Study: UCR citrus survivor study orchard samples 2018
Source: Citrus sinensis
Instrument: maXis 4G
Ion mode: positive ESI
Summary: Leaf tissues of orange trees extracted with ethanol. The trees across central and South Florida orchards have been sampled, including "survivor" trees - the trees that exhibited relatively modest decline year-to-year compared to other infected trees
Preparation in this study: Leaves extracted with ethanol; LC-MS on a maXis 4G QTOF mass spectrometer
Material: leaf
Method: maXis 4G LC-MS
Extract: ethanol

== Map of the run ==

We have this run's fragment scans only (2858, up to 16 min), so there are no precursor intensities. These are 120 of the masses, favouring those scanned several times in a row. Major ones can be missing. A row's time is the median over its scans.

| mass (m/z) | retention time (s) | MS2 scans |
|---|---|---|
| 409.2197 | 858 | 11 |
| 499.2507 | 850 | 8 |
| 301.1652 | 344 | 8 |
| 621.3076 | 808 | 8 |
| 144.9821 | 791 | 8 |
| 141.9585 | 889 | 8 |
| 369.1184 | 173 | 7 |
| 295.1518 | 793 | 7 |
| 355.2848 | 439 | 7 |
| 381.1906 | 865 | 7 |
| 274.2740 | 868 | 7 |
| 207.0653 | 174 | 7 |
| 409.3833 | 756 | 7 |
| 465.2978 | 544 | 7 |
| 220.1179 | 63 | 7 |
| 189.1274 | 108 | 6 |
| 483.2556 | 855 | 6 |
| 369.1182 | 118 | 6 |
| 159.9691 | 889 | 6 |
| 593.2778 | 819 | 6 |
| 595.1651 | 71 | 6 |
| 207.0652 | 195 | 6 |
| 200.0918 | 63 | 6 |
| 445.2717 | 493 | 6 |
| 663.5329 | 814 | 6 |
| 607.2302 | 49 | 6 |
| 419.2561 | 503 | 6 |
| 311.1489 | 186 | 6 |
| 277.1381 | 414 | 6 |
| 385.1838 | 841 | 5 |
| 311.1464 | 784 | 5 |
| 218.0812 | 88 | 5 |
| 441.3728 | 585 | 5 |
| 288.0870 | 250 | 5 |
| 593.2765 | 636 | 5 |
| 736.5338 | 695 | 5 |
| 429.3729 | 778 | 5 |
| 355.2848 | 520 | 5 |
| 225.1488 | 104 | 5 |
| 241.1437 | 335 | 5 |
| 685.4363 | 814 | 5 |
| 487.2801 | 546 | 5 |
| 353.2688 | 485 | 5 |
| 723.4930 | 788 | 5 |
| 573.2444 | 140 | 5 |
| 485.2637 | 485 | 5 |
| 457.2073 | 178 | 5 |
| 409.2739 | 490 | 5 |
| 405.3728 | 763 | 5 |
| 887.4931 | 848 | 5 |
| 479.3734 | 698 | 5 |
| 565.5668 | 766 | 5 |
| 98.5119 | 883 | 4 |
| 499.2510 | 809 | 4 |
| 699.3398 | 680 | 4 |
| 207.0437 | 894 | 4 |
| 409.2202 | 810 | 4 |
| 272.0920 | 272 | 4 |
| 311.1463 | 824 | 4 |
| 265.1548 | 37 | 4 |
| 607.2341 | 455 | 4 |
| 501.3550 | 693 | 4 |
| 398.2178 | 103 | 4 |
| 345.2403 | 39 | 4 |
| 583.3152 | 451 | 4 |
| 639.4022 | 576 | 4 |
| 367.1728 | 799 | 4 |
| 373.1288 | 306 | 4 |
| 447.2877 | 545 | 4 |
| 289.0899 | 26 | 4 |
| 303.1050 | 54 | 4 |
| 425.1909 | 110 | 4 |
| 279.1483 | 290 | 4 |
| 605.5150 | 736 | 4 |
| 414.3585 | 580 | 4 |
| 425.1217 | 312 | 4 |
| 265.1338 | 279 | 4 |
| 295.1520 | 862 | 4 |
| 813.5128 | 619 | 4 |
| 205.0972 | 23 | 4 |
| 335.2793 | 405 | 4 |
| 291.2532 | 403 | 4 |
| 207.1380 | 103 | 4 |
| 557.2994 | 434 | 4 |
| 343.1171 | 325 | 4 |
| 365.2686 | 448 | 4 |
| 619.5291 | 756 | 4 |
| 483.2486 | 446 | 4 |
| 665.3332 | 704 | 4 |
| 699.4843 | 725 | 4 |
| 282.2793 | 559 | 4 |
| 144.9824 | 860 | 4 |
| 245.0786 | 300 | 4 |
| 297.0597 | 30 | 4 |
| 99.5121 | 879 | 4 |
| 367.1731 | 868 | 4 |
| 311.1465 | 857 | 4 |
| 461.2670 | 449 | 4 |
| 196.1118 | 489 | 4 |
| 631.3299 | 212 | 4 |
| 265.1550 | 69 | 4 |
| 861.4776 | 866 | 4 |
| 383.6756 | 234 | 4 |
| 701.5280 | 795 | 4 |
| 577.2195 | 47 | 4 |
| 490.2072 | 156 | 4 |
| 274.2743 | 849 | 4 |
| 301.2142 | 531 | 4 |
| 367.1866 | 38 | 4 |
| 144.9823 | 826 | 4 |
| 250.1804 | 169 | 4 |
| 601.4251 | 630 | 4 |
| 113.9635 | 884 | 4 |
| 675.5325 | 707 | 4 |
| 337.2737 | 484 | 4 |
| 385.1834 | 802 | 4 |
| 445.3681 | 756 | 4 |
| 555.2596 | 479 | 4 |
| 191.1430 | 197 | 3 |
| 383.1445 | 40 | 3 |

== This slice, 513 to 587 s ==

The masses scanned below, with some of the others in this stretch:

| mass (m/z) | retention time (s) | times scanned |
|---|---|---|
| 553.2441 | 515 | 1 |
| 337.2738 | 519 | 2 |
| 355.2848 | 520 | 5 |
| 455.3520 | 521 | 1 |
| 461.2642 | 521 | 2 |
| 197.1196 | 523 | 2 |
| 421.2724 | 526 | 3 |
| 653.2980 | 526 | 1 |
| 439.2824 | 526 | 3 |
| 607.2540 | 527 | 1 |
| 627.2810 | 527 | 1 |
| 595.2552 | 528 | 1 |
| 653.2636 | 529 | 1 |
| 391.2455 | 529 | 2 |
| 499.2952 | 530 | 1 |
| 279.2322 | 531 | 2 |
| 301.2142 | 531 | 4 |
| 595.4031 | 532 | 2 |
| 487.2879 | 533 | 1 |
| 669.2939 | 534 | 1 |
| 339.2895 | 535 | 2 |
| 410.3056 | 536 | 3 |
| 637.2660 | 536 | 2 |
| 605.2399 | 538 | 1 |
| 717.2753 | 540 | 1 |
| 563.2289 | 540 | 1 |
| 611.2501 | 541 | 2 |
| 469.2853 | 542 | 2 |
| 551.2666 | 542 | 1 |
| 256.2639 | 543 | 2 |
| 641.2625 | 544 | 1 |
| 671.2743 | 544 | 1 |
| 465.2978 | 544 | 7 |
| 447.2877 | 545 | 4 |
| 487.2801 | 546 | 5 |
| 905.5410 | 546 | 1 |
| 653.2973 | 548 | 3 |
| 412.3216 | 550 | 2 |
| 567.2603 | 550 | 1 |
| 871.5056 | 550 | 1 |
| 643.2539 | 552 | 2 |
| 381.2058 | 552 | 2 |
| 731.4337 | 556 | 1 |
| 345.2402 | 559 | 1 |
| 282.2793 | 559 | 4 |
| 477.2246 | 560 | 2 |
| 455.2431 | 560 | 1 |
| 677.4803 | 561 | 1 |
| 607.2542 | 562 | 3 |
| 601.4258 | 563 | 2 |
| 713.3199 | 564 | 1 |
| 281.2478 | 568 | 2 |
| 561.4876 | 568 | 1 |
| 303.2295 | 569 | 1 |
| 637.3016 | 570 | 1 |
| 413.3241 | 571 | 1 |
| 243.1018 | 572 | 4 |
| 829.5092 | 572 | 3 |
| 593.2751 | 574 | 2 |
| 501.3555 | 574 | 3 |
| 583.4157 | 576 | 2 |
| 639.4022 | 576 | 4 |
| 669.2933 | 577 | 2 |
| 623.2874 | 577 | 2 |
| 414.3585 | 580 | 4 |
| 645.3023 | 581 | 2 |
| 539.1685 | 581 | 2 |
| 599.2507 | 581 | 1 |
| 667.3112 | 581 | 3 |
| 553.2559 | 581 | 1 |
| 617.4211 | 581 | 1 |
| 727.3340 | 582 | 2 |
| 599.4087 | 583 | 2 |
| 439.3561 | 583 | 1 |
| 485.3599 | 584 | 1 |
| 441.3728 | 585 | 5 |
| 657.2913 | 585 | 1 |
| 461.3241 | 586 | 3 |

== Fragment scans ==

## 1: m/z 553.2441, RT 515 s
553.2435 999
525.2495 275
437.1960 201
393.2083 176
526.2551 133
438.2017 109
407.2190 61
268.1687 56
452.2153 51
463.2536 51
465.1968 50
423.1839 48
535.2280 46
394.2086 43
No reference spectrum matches. Formula: undetermined. Mass differences fit CO to 525.2495.

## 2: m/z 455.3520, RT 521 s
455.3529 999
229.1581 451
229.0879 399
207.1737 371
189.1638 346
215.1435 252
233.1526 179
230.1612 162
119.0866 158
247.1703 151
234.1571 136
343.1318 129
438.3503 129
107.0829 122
Ion C30H47O3+, likely [M+H]+ of C30H46O3; structure open.

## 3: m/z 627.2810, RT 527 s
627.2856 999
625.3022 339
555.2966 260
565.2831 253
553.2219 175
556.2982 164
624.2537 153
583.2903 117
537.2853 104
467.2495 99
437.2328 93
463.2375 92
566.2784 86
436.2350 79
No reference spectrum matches. Formula: undetermined. Mass differences fit CO2 to 583.2903.

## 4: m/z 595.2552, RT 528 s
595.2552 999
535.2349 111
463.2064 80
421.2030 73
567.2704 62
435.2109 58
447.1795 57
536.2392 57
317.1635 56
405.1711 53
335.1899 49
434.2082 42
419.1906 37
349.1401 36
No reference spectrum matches. Formula: undetermined. Mass differences fit C2H4O2 to 535.2349.

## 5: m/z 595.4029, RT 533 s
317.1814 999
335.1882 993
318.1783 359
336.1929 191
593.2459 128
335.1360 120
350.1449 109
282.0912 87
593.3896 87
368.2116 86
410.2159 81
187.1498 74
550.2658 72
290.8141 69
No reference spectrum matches. Formula: undetermined.

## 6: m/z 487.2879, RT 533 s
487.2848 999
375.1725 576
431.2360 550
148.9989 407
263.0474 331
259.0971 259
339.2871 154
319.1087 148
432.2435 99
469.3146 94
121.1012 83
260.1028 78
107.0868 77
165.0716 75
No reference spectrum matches. Formula: undetermined. By mass alone: 121.1012 C9H13+.

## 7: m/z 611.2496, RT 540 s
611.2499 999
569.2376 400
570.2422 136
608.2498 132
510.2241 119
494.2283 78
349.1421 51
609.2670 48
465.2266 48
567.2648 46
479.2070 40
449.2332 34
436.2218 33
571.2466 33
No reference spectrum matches. Formula: undetermined. Mass differences fit C2H2O to 569.2376, C5H8O4 to 479.2070.

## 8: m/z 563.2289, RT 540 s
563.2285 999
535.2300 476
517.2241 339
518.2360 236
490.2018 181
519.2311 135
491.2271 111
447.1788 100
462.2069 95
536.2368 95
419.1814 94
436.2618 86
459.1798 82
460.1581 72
Tentative composition C33H31N4O5+. A better scan would help confirm this.

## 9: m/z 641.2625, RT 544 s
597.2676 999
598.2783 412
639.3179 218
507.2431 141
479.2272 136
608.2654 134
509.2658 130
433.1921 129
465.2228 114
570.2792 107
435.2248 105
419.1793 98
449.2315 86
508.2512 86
Tentative composition C35H37N4O8+. A better scan would help confirm this.

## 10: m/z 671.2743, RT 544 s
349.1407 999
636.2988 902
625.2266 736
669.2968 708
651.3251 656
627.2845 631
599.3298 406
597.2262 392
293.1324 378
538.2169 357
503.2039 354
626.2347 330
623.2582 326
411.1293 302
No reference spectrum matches. Formula: undetermined. Mass differences fit CO2 to 627.2845.

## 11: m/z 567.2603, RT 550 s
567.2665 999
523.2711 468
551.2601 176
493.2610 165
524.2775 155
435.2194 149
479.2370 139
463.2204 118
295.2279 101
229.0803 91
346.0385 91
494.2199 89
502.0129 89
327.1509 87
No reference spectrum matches. Formula: undetermined. Mass differences fit CO2 to 523.2711, C2H2O3 to 493.2610.

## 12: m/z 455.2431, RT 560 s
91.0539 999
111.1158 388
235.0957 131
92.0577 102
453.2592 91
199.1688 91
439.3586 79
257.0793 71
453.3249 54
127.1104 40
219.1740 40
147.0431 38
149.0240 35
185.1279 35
Ion C27H35O6+, likely [M+H]+ of C27H34O6; structure open. Likely class: Benzene and substituted derivatives.
Fragment ions:
235.0957 C13H15O4+
219.1740 C15H23O+
199.1688 C12H23O2+
111.1158 C8H15+
91.0539 C7H7+
Possible structures for C27H34O6 [M+H]+ (probability):
CC(C)C(=O)OCC(C)(C)C(OC(=O)c1ccccc1C(=O)OCc1ccccc1)C(C)C 0.31
CCC(OC(=O)c1ccccc1C(=O)OCc1ccccc1)C(C)C(C)(C)OC(=O)C(C)C 0.08
CCC(OC(=O)C(C)C)C(C)C(C)(C)OC(=O)c1ccccc1C(=O)OCc1ccccc1 0.07
CC(C)C(=O)OC(C)(C)CC(C)(C)COC(=O)c1ccccc1C(=O)OCc1ccccc1 0.05
CC(COC(=O)C(C)C)CC(C)(C)COC(=O)c1ccccc1C(=O)OCc1ccccc1 0.04
something else 0.45

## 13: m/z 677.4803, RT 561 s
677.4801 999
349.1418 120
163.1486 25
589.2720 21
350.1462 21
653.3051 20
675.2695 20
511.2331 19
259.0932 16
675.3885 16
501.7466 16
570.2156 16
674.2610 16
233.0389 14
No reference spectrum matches. Formula: undetermined. By mass alone: 163.1486 C12H19+.

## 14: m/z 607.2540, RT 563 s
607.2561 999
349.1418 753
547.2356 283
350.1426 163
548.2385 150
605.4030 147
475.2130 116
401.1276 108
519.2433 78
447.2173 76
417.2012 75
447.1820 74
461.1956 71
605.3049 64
Tentative composition C35H35N4O6+. A better scan would help confirm this.
Fragment ions:
607.2561 precursor
475.2130 C30H27N4O2+
447.1820 C28H23N4O2+
401.1276 C27H17N2O2+
Possible structures for C35H34N4O6 [M+H]+ (probability):
C=Cc1c(C)c2cc3nc(cc4[nH]c(cc5nc(cc1[nH]2)C(C)=C5CCC(=O)O)c(C)c4C=CC(=O)O)C(CCC(=O)O)=C3C 0.10
C=CC1=C(C)c2cc3[nH]c(cc4nc(cc5[nH]c(cc1n2)c(C)c5CCC(=O)O)C(C)=C4C=CC(=O)O)c(CCC(=O)O)c3C 0.09
something else 0.81

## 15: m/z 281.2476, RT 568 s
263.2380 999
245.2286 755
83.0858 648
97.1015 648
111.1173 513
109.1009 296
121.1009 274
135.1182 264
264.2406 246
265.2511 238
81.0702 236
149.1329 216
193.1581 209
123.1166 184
Ion C18H33O2+, likely [M+H]+ of C18H32O2; structure open. Likely class: Fatty Acyls.
Fragment ions:
193.1581 C13H21O+ (loss of C5H12O)
149.1329 C11H17+
123.1166 C9H15+
121.1009 C9H13+
111.1173 C8H15+
109.1009 C8H13+
97.1015 C7H13+
83.0858 C6H11+
81.0702 C6H9+

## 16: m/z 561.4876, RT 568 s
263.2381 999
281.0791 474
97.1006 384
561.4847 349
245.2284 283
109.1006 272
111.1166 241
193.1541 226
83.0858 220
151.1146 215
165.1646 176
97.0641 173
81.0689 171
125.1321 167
Elutes with scan 15, and the two masses fit one molecule, C18H32O2, as [M+H]+ there and [2M+H]+ here. That would make the ion C36H65O4+.

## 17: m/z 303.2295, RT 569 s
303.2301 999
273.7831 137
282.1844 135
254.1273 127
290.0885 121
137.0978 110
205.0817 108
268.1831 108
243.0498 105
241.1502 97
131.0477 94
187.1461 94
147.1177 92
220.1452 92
Appears at about the same time as scan 15, and together they fit one molecule, C18H32O2, as [M+H]+ there and [M+Na]+ here. That would make the ion C18H32NaO2+.

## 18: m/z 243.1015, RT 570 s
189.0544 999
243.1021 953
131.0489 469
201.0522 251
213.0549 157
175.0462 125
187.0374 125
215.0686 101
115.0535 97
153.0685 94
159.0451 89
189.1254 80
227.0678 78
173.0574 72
Composition C15H15O3+; not identified further. A better scan would help confirm this.
Fragment ions:
243.1021 precursor
213.0549 C13H9O3+ (loss of C2H6)
189.0544 C11H9O3+ (loss of C4H6)
131.0489 C9H7O+
115.0535 C9H7+
Possible structures (probability):
Auraptenol, C=C(C)C(O)Cc1c(OC)ccc2ccc(=O)oc12 as [M+H-H2O]+ 0.18
Meranzin, COc1ccc2ccc(=O)oc2c1CC(O)C(C)(C)O as [M+H-2H2O]+ 0.06
something else 0.76

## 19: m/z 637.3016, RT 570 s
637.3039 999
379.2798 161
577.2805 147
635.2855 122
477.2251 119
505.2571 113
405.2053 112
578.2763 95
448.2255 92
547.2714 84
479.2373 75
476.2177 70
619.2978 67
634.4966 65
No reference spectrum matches. Formula: undetermined. Mass differences fit C2H4O2 to 577.2805, C5H8O4 to 505.2571.

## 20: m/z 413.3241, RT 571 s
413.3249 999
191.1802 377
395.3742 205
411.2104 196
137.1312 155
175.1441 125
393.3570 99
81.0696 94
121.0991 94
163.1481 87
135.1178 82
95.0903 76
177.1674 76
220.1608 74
Tentative composition C22H46NaO5+. This ion alone may not settle the call.

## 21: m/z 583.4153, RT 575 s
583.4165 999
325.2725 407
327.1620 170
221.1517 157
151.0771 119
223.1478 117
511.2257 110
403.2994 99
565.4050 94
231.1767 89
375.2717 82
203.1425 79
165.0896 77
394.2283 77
Tentative composition C40H55O3+. A better scan would help confirm this.

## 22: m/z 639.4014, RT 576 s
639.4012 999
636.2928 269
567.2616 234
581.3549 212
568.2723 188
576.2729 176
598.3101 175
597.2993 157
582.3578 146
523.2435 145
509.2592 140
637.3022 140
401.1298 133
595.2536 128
Tentative composition C40H56NaO5+. This ion alone may not settle the call. Much of the strong signal is not assigned to this ion.

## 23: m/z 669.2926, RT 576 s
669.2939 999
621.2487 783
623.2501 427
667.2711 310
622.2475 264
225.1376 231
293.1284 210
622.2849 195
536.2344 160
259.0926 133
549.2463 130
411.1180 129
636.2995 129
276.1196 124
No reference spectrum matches. Formula: undetermined. Mass differences fit C2H6O to 623.2501.

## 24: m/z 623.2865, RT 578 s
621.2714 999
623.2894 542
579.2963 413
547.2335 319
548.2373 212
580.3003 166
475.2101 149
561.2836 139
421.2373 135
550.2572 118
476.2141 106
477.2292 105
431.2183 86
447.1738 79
Tentative composition C36H39N4O6+. A better scan would help confirm this.

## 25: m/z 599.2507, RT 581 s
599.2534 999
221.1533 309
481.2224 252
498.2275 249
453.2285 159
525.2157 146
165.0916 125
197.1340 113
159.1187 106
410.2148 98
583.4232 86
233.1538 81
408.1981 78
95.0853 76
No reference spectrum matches. Formula: undetermined. By mass alone: 95.0853 C7H11+.

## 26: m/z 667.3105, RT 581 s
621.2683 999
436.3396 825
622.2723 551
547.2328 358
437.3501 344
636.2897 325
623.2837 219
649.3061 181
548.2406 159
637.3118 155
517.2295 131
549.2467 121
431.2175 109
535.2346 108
Tentative composition C38H43N4O7+. A better scan would help confirm this.

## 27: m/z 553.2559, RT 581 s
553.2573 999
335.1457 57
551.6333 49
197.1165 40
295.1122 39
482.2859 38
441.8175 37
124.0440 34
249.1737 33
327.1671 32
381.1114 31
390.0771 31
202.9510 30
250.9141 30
Tentative composition C33H38NaO6+.

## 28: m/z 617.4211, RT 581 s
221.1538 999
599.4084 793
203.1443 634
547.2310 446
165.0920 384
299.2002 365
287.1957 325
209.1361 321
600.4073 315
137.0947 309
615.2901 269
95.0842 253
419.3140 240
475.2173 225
Tentative composition C40H57O5+.

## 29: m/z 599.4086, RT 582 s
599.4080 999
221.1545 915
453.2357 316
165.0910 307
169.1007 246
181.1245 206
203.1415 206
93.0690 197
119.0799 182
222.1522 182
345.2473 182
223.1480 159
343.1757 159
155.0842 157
Tentative composition C40H55O4+. This ion alone may not settle the call.

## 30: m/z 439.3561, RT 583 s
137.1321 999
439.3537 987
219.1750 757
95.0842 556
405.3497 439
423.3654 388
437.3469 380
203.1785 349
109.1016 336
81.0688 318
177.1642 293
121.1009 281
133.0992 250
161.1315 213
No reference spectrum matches. Formula: undetermined. By mass alone: 137.1321 C10H17+, 121.1009 C9H13+, 109.1016 C8H13+.

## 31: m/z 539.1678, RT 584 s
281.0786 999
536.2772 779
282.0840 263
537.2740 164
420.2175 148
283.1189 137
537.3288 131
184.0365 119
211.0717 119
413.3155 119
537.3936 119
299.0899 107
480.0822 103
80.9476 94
Tentative composition C30H28NaO8+.

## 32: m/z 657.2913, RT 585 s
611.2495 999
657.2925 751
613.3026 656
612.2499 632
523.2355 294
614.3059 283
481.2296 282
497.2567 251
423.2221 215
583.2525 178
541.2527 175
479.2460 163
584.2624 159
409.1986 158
Tentative composition C36H41N4O8+.
Fragment ions:
657.2925 precursor
613.3026 C35H41N4O6+ (loss of CO2)
611.2495 C34H35N4O7+ (loss of C2H6O)
583.2525 C33H35N4O6+ (loss of C3H6O2)
541.2527 C29H37N2O8+
497.2567 C35H33N2O+
481.2296 C22H33N4O8+
479.2460 C35H31N2+
423.2221 C20H31N4O6+
409.1986 C23H27N3O4+•

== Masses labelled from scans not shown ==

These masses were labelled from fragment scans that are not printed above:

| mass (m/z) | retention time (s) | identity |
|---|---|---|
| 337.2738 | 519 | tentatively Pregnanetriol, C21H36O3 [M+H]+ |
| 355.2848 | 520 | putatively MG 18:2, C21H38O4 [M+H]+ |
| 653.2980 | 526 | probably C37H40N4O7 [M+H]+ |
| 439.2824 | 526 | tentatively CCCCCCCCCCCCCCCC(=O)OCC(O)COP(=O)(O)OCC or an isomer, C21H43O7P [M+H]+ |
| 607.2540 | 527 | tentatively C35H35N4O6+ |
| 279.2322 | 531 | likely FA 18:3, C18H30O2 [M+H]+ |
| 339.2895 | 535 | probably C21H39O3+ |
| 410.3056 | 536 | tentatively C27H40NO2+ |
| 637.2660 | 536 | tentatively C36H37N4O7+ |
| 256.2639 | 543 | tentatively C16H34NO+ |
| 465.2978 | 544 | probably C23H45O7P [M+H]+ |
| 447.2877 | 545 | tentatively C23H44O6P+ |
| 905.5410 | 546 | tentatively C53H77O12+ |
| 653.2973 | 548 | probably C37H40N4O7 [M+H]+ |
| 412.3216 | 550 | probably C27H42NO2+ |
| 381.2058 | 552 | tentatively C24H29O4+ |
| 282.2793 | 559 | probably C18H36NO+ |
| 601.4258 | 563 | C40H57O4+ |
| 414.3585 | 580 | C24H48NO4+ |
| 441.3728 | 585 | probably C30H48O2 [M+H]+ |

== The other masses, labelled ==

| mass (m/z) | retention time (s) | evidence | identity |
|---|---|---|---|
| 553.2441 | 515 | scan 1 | unknown |
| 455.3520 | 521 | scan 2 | probably C30H46O3 [M+H]+ |
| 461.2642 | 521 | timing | probably [M+Na]+ of the molecule that gives 439.2824 (tentatively CCCCCCCCCCCCCCCC(=O)OCC(O)COP(=O)(O)OCC or an isomer) |
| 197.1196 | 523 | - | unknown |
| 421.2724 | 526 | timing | probably [M+H-H2O]+ of the molecule that gives 439.2824 (tentatively CCCCCCCCCCCCCCCC(=O)OCC(O)COP(=O)(O)OCC or an isomer) |
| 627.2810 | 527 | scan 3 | unknown |
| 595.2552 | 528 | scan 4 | unknown |
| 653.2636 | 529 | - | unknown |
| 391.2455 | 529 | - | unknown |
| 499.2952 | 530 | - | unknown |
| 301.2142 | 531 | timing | probably [M+Na]+ of the molecule that gives 279.2322 (likely FA 18:3) |
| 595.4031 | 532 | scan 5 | unknown |
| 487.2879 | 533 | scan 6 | unknown |
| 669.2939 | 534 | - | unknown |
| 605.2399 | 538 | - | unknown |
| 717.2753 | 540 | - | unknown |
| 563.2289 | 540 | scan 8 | tentatively C33H31N4O5+ |
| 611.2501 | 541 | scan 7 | unknown |
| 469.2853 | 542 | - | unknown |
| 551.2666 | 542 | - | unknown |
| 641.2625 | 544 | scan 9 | tentatively C35H37N4O8+ |
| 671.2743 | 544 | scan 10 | unknown |
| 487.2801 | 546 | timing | probably [M+Na]+ of the molecule that gives 465.2978 (C23H45O7P) |
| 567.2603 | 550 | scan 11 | unknown |
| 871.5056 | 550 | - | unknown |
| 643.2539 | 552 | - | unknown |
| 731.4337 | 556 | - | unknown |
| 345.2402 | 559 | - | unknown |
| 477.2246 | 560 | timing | probably [M+Na]+ of the molecule that gives 455.2431 (C27H34O6) |
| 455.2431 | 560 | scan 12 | probably C27H34O6 [M+H]+ |
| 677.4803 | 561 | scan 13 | unknown |
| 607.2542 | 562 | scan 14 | tentatively C35H35N4O6+ |
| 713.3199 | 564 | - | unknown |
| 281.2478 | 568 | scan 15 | probably C18H32O2 [M+H]+ |
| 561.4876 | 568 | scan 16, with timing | probably [2M+H]+ of the molecule that gives 281.2478 (C18H32O2) |
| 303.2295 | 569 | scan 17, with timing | probably [M+Na]+ of the molecule that gives 281.2478 (C18H32O2) |
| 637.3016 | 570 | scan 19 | unknown |
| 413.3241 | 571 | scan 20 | tentatively C22H46NaO5+ |
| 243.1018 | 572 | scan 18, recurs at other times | probably C15H15O3+ (perhaps background, or a peak's tail) |
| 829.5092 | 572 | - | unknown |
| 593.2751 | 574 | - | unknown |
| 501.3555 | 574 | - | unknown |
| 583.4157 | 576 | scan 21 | tentatively C40H55O3+ |
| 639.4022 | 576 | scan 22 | tentatively C40H56NaO5+ (the spectrum may be mixed) |
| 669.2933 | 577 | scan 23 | unknown |
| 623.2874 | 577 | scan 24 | tentatively C36H39N4O6+ |
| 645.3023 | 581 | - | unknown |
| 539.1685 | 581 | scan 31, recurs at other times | tentatively C30H28NaO8+ (perhaps background, or a peak's tail) |
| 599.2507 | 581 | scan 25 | unknown |
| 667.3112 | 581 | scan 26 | tentatively C38H43N4O7+ |
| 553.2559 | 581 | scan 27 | tentatively C33H38NaO6+ |
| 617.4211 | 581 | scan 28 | tentatively C40H57O5+ |
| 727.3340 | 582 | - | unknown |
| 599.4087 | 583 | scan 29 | tentatively C40H55O4+ |
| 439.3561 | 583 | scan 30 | unknown |
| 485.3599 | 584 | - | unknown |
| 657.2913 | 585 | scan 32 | tentatively C36H41N4O8+ |
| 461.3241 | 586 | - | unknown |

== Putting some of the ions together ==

- At 526 s, 3 masses probably come from one molecule, tentatively CCCCCCCCCCCCCCCC(=O)OCC(O)COP(=O)(O)OCC or an isomer (C21H43O7P): 439.2824 [M+H]+, 461.2642 [M+Na]+ and 421.2724 [M+H-H2O]+.
- At 531 s, 2 masses probably come from one molecule, likely FA 18:3 (C18H30O2): 279.2322 [M+H]+ and 301.2142 [M+Na]+.
- At 544 s, 2 masses probably come from one molecule, C23H45O7P: 465.2978 [M+H]+ and 487.2801 [M+Na]+.
- At 560 s, 2 masses probably come from one molecule, C27H34O6: 455.2431 [M+H]+ and 477.2246 [M+Na]+.
- At 568 s, 3 masses probably come from one molecule, C18H32O2: 281.2478 [M+H]+, 303.2295 [M+Na]+ and 561.4876 [2M+H]+.